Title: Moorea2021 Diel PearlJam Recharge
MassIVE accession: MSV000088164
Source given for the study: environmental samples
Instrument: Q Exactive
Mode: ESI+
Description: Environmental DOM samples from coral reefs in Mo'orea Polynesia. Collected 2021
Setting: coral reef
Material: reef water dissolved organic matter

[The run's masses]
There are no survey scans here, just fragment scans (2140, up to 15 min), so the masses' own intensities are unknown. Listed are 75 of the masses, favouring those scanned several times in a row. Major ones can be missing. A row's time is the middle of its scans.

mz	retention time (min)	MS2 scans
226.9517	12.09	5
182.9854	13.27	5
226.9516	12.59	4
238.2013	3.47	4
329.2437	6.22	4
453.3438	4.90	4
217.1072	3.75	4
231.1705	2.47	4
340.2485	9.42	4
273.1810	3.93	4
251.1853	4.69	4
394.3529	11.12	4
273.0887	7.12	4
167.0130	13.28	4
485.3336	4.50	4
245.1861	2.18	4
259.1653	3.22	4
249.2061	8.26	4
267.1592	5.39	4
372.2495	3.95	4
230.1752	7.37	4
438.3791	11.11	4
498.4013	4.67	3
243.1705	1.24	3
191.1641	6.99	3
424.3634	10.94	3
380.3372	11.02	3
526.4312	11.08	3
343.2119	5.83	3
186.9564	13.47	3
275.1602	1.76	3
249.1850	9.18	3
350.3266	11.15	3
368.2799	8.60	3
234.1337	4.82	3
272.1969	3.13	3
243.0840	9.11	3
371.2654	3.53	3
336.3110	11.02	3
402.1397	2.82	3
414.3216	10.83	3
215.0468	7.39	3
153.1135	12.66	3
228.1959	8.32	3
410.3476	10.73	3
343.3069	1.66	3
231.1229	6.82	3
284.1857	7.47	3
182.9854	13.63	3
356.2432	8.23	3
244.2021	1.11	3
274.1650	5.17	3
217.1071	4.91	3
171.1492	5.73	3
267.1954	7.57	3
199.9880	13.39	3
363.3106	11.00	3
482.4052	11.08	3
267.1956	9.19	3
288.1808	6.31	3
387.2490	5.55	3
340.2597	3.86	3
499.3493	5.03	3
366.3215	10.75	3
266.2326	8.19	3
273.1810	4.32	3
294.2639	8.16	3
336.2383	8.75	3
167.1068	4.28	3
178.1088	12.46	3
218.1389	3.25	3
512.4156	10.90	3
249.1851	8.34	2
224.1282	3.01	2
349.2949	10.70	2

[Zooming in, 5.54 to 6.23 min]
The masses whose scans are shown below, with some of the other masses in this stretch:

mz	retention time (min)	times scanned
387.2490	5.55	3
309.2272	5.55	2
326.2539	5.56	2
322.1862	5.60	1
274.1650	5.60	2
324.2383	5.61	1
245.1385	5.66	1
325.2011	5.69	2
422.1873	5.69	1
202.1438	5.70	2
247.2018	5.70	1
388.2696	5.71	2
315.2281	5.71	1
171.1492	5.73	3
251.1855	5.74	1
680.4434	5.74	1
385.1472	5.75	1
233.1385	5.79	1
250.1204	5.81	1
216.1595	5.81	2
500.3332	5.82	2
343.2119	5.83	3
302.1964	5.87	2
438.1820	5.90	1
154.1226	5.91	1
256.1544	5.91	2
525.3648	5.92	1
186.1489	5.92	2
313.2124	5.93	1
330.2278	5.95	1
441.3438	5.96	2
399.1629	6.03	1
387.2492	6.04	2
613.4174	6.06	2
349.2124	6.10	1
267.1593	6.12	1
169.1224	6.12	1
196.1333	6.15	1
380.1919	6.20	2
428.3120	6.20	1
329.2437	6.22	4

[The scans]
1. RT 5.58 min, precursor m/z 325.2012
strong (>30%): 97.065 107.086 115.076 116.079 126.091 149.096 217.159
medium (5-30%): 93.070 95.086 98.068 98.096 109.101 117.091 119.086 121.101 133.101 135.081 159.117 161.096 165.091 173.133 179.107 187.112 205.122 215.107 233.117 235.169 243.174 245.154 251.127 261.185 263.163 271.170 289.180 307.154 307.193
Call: Ion formula C18H29O5+; adduct and structure open. Estimated probability 0.99.
Annotated peaks: 93.070 C7H9+; 95.086 C7H11+; 97.065 C6H9O+; 107.086 C8H11+; 109.101 C8H13+; 115.076 C6H11O2+; 117.091 C6H13O2+; 119.086 C9H11+; 121.101 C9H13+; 133.101 C10H13+; 135.081 C9H11O+; 149.096 C10H13O+; 159.117 C12H15+; 161.096 C11H13O+; 165.091 C10H13O2+; 173.133 C13H17+; 179.107 C11H15O2+; 205.122 C13H17O2+; 217.159 C15H21O+; 235.169 C15H23O2+ loss of C3H6O3; 243.174 C17H23O+; 245.154 C16H21O2+; 251.127 C14H19O4+ loss of C4H10O; 261.185 C17H25O2+ loss of CH2O2 + H2O; 263.163 C16H23O3+ loss of C2H6O2; 271.170 C18H23O2+ loss of 3 H2O; 289.180 C18H25O3+ loss of 2 H2O

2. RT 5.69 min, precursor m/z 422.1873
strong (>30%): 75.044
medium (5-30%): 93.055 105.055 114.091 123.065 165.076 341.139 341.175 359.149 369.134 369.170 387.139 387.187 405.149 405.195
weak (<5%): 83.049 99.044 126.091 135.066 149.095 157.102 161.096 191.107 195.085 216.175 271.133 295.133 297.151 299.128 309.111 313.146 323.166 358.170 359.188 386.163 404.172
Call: Small ions: 165.076 C6H13O5+, 123.065 C4H11O4+, 114.091 C6H12NO+, 105.055 C4H9O3+, 93.055 C3H9O3+, 75.044 C3H7O2+. No confident formula. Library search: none.

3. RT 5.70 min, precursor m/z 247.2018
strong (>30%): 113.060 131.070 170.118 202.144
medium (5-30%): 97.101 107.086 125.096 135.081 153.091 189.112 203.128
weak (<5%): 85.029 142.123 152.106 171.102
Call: Ion formula C12H27N2O3+; adduct and structure open. Another ion of the same compound would help confirm this. Estimated probability 0.91.
Annotated peaks: 85.029 C4H5O2+; 97.101 C7H13+; 107.086 C8H11+; 113.060 C6H9O2+; 125.096 C8H13O+; 131.070 C6H11O3+; 135.081 C9H11O+; 170.118 C9H16NO2+; 202.144 C10H20NO3+ loss of C2H7N

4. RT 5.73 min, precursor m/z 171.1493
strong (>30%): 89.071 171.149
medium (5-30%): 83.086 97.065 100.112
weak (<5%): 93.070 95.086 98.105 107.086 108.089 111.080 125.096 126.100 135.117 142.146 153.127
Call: Likely formula C9H18N2O ([M+H]+, ion C9H19N2O+). Estimated probability 0.87.
Structure candidates for C9H18N2O [M+H]+, most likely first: 3-Cyclohexyl-1,1-dimethylurea, CN(C)C(=O)NC1CCCCC1 (0.24); 1-Cyclohexyl-3-ethylurea, CCNC(=O)NC1CCCCC1 (0.05); other (0.71)
Annotated peaks: 83.086 C6H11+ loss of C3H8N2O; 89.071 C3H9N2O+ loss of C6H10; 93.070 C7H9+; 97.065 C6H9O+ loss of C3H10N2; 100.112 C6H14N+ loss of C3H5NO; 107.086 C8H11+; 171.149 precursor

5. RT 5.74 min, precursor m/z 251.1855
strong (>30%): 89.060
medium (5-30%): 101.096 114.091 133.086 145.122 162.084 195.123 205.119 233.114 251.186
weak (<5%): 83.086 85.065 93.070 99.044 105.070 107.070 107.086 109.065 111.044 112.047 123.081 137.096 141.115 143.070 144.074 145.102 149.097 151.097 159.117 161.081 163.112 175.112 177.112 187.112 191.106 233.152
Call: Formula C12H26O5, ion [M+H]+. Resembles Tetraethyleneglycol monobutyl ether (CCCCOCCOCCOCCOCCO) but not peak for peak; possibly an isomer.
Annotated peaks: 83.086 C6H11+; 89.060 C4H9O2+; 101.096 C6H13O+; 107.070 C4H11O3+; 133.086 C6H13O3+; 145.122 C8H17O2+; 151.097 C6H15O4+; 177.112 C8H17O4+ loss of C4H10O; 195.123 C8H19O5+ loss of C4H8; 251.186 precursor

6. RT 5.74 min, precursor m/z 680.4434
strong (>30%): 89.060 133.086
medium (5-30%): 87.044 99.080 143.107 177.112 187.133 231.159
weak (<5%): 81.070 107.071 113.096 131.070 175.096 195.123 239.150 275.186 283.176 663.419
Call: [M+NH4]+ of C30H62O15; a weak lead is OCCOCCOCCOCCOCCOCCOCCCCOCCOCCOCCOCCOCCOCCOCCO or something close to it. Estimated probability 0.52. Likely class: Organooxygen compounds.
Annotated peaks: 81.070 C6H9+; 87.044 C4H7O2+; 89.060 C4H9O2+; 99.080 C6H11O+; 131.070 C6H11O3+; 133.086 C6H13O3+; 143.107 C8H15O2+; 177.112 C8H17O4+; 187.133 C10H19O3+; 231.159 C12H23O4+

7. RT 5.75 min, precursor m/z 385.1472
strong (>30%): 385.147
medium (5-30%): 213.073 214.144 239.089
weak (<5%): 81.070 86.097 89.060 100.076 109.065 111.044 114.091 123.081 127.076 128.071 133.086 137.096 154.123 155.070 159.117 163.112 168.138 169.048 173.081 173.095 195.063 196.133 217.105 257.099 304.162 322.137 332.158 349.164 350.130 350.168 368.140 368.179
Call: Mass differences fit C6H10O4 to 239.089. Small ions: 173.081 C8H13O4+, 168.138 C10H18NO+, 163.112 C11H15O+, 159.117 C12H15+, 155.070 C8H11O3+, 154.123 C9H16NO+, 137.096 C9H13O+, 133.086 C6H13O3+, 128.071 C6H10NO2+, 127.076 C7H11O2+, 123.081 C8H11O+, 114.091 C6H12NO+, 111.044 C6H7O2+, 109.065 C7H9O+, 100.076 C5H10NO+, 89.060 C4H9O2+, 86.097 C5H12N+, 81.070 C6H9+. Commonly read as 89.060 (polyethylene glycol unit), 86.097 (leucine or isoleucine immonium), though other structures fit. No confident formula. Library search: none.

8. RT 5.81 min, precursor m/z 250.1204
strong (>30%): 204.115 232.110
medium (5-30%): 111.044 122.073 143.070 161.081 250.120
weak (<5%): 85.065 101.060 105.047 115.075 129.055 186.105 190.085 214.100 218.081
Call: Likely formula C11H20ClNO3 ([M+H]+, ion C11H21ClNO3+). Estimated probability 0.95. Likely class: Fatty Acyls.
Structure candidates for C11H20ClNO3 [M+H]+, most likely first: O=C(O)CCCCC(=O)NCCCCCCl (in silico) (0.21); other (0.79)
Annotated peaks: 111.044 C6H7O2+; 115.075 C6H11O2+; 122.073 C5H13ClN+; 143.070 C7H11O3+; 204.115 C10H19ClNO+ loss of CH2O2; 232.110 C11H19ClNO2+ loss of H2O; 250.120 precursor

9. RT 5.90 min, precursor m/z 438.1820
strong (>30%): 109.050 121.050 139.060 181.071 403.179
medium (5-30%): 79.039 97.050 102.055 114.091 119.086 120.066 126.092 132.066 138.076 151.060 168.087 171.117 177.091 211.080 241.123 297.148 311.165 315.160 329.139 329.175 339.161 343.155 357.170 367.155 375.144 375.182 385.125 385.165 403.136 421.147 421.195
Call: Small ions: 171.117 C13H15+, 151.060 C5H11O5+, 132.066 C5H10NO3+, 126.092 C7H12NO+, 121.050 C4H9O4+, 120.066 C4H10NO3+, 119.086 C9H11+, 114.091 C6H12NO+, 109.050 C3H9O4+, 102.055 C4H8NO2+, 79.039 C2H7O3+. No confident formula. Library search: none.

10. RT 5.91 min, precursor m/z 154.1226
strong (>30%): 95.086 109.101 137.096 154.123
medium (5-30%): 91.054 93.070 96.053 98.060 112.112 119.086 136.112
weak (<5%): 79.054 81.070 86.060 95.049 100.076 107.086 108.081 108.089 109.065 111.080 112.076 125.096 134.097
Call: Ion formula C9H16NO+; adduct and structure open. Estimated probability 1.00.
Annotated peaks: 81.070 C6H9+ loss of C3H7NO; 91.054 C7H7+; 93.070 C7H9+ loss of C2H7NO; 95.049 C6H7O+ loss of C3H9N; 95.086 C7H11+ loss of C2H5NO; 98.060 C5H8NO+ loss of C4H8; 100.076 C5H10NO+ loss of C4H6; 109.101 C8H13+ loss of CH3NO; 112.076 C6H10NO+ loss of C3H6; 112.112 C7H14N+ loss of C2H2O; 119.086 C9H11+ loss of H2O + NH3; 136.112 C9H14N+ loss of H2O; 137.096 C9H13O+ loss of NH3; 154.123 precursor

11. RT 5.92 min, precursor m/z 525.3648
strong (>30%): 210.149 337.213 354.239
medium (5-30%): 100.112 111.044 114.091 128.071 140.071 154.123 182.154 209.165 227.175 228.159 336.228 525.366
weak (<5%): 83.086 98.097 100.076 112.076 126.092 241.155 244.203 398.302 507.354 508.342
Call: Likely formula C27H48N4O6 ([M+H]+, ion C27H49N4O6+). Estimated probability 0.90.
Annotated peaks: 100.112 C6H14N+; 111.044 C6H7O2+; 114.091 C6H12NO+; 128.071 C6H10NO2+; 140.071 C7H10NO2+; 154.123 C9H16NO+; 182.154 C11H20NO+; 209.165 C12H21N2O+; 210.149 C12H20NO2+; 227.175 C12H23N2O2+; 228.159 C12H22NO3+; 241.155 C12H21N2O3+; 336.228 C18H30N3O3+; 337.213 C18H29N2O4+; 354.239 C18H32N3O4+; 525.366 precursor

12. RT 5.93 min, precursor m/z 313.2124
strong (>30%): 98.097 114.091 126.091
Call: Ion formula C16H29N2O4+; adduct and structure open. Estimated probability 0.99.
Annotated peaks: 98.097 C6H12N+; 114.091 C6H12NO+; 126.091 C7H12NO+

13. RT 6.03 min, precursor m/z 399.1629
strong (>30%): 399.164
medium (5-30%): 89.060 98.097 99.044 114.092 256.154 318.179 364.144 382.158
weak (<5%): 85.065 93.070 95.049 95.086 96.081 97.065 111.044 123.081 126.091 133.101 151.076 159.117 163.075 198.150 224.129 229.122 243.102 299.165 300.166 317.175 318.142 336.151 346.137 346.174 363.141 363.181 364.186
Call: Mass differences fit 2 H2O to 363.141. Small ions: 159.117 C12H15+, 151.076 C9H11O2+, 133.101 C10H13+, 126.091 C7H12NO+, 123.081 C8H11O+, 114.092 C6H12NO+, 111.044 C6H7O2+, 99.044 C5H7O2+, 98.097 C6H12N+, 97.065 C6H9O+, 96.081 C6H10N+, 95.086 C7H11+, 95.049 C6H7O+, 93.070 C7H9+, 89.060 C4H9O2+, 85.065 C5H9O+. Commonly read as 89.060 (polyethylene glycol unit), though other structures fit. No confident formula. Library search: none.

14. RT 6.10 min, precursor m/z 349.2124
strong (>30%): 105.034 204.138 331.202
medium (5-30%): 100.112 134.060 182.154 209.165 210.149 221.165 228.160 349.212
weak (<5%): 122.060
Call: Likely formula C19H28N2O4 ([M+H]+, ion C19H29N2O4+). Estimated probability 1.00. Likely class: Benzene and substituted derivatives.
Structure candidates for C19H28N2O4 [M+H]+, most likely first: O=C(O)CCCCC(=O)NCCCCCCNC(=O)c1ccccc1 (in silico) (0.15); other (0.85)
Annotated peaks: 100.112 C6H14N+; 105.034 C7H5O+; 134.060 C8H8NO+; 182.154 C11H20NO+; 204.138 C13H18NO+; 209.165 C12H21N2O+; 210.149 C12H20NO2+; 221.165 C13H21N2O+; 228.160 C12H22NO3+; 331.202 C19H27N2O3+ loss of H2O; 349.212 precursor

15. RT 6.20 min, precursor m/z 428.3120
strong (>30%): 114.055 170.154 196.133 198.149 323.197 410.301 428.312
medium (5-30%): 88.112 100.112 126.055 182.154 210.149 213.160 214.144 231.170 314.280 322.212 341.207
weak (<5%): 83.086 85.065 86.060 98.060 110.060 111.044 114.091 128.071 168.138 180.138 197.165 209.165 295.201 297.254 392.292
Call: Likely formula C22H41N3O5 ([M+H]+, ion C22H42N3O5+). Estimated probability 0.99. Likely class: Fatty Acyls.
Annotated peaks: 85.065 C5H9O+; 86.060 C4H8NO+; 88.112 C5H14N+; 100.112 C6H14N+; 114.055 C5H8NO2+; 126.055 C6H8NO2+; 168.138 C10H18NO+; 170.154 C10H20NO+; 182.154 C11H20NO+; 196.133 C11H18NO2+; 198.149 C11H20NO2+; 210.149 C12H20NO2+; 213.160 C11H21N2O2+; 214.144 C11H20NO3+; 231.170 C11H23N2O3+; 314.280 C17H36N3O2+; 341.207 C17H29N2O5+ loss of C5H13N; 410.301 C22H40N3O4+ loss of H2O; 428.312 precursor

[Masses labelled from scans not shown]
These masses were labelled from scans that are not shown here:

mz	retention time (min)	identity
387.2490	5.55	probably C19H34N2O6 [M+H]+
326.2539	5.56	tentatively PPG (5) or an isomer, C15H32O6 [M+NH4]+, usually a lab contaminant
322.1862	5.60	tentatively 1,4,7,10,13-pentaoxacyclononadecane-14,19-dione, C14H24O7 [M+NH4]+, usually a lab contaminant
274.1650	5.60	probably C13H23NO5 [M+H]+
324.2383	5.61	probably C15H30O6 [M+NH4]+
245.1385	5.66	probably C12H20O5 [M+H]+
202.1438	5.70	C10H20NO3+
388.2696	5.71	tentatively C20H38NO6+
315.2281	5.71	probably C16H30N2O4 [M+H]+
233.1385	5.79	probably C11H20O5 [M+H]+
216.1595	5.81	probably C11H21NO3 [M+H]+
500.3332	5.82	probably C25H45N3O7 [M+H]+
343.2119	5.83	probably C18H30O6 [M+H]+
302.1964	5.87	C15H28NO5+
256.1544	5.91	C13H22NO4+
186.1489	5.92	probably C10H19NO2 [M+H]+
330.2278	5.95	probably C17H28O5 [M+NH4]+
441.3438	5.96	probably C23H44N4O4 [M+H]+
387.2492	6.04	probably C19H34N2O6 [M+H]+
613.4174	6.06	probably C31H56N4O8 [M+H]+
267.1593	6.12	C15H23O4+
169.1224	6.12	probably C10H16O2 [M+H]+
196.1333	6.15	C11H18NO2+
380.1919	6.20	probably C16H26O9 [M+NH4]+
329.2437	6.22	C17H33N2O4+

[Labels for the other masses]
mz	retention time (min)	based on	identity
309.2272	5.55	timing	probably [M+H]+ of the molecule that gives 326.2539 (tentatively PPG (5) or an isomer), usually a lab contaminant
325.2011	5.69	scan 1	C18H29O5+
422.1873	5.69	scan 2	unassigned
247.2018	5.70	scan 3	probably C12H27N2O3+
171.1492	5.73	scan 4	probably C9H18N2O [M+H]+
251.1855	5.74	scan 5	tentatively Tetraethyleneglycol monobutyl ether or an isomer, C12H26O5 [M+H]+, usually a lab contaminant
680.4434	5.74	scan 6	tentatively OCCOCCOCCOCCOCCOCCOCCCCOCCOCCOCCOCCOCCOCCOCCO or an isomer, C30H62O15 [M+NH4]+, usually a lab contaminant
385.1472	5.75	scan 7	unassigned
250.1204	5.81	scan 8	probably C11H20ClNO3 [M+H]+
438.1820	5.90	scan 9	unassigned
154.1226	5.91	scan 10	C9H16NO+
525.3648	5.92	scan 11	probably C27H48N4O6 [M+H]+
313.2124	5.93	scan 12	C16H29N2O4+
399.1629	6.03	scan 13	unassigned
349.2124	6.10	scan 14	probably C19H28N2O4 [M+H]+
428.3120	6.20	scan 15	probably C22H41N3O5 [M+H]+

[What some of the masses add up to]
- At 5.56 min, 2 masses probably come from one molecule, tentatively PPG (5) or an isomer (C15H32O6), usually a lab contaminant: 326.2539 [M+NH4]+ and 309.2272 [M+H]+.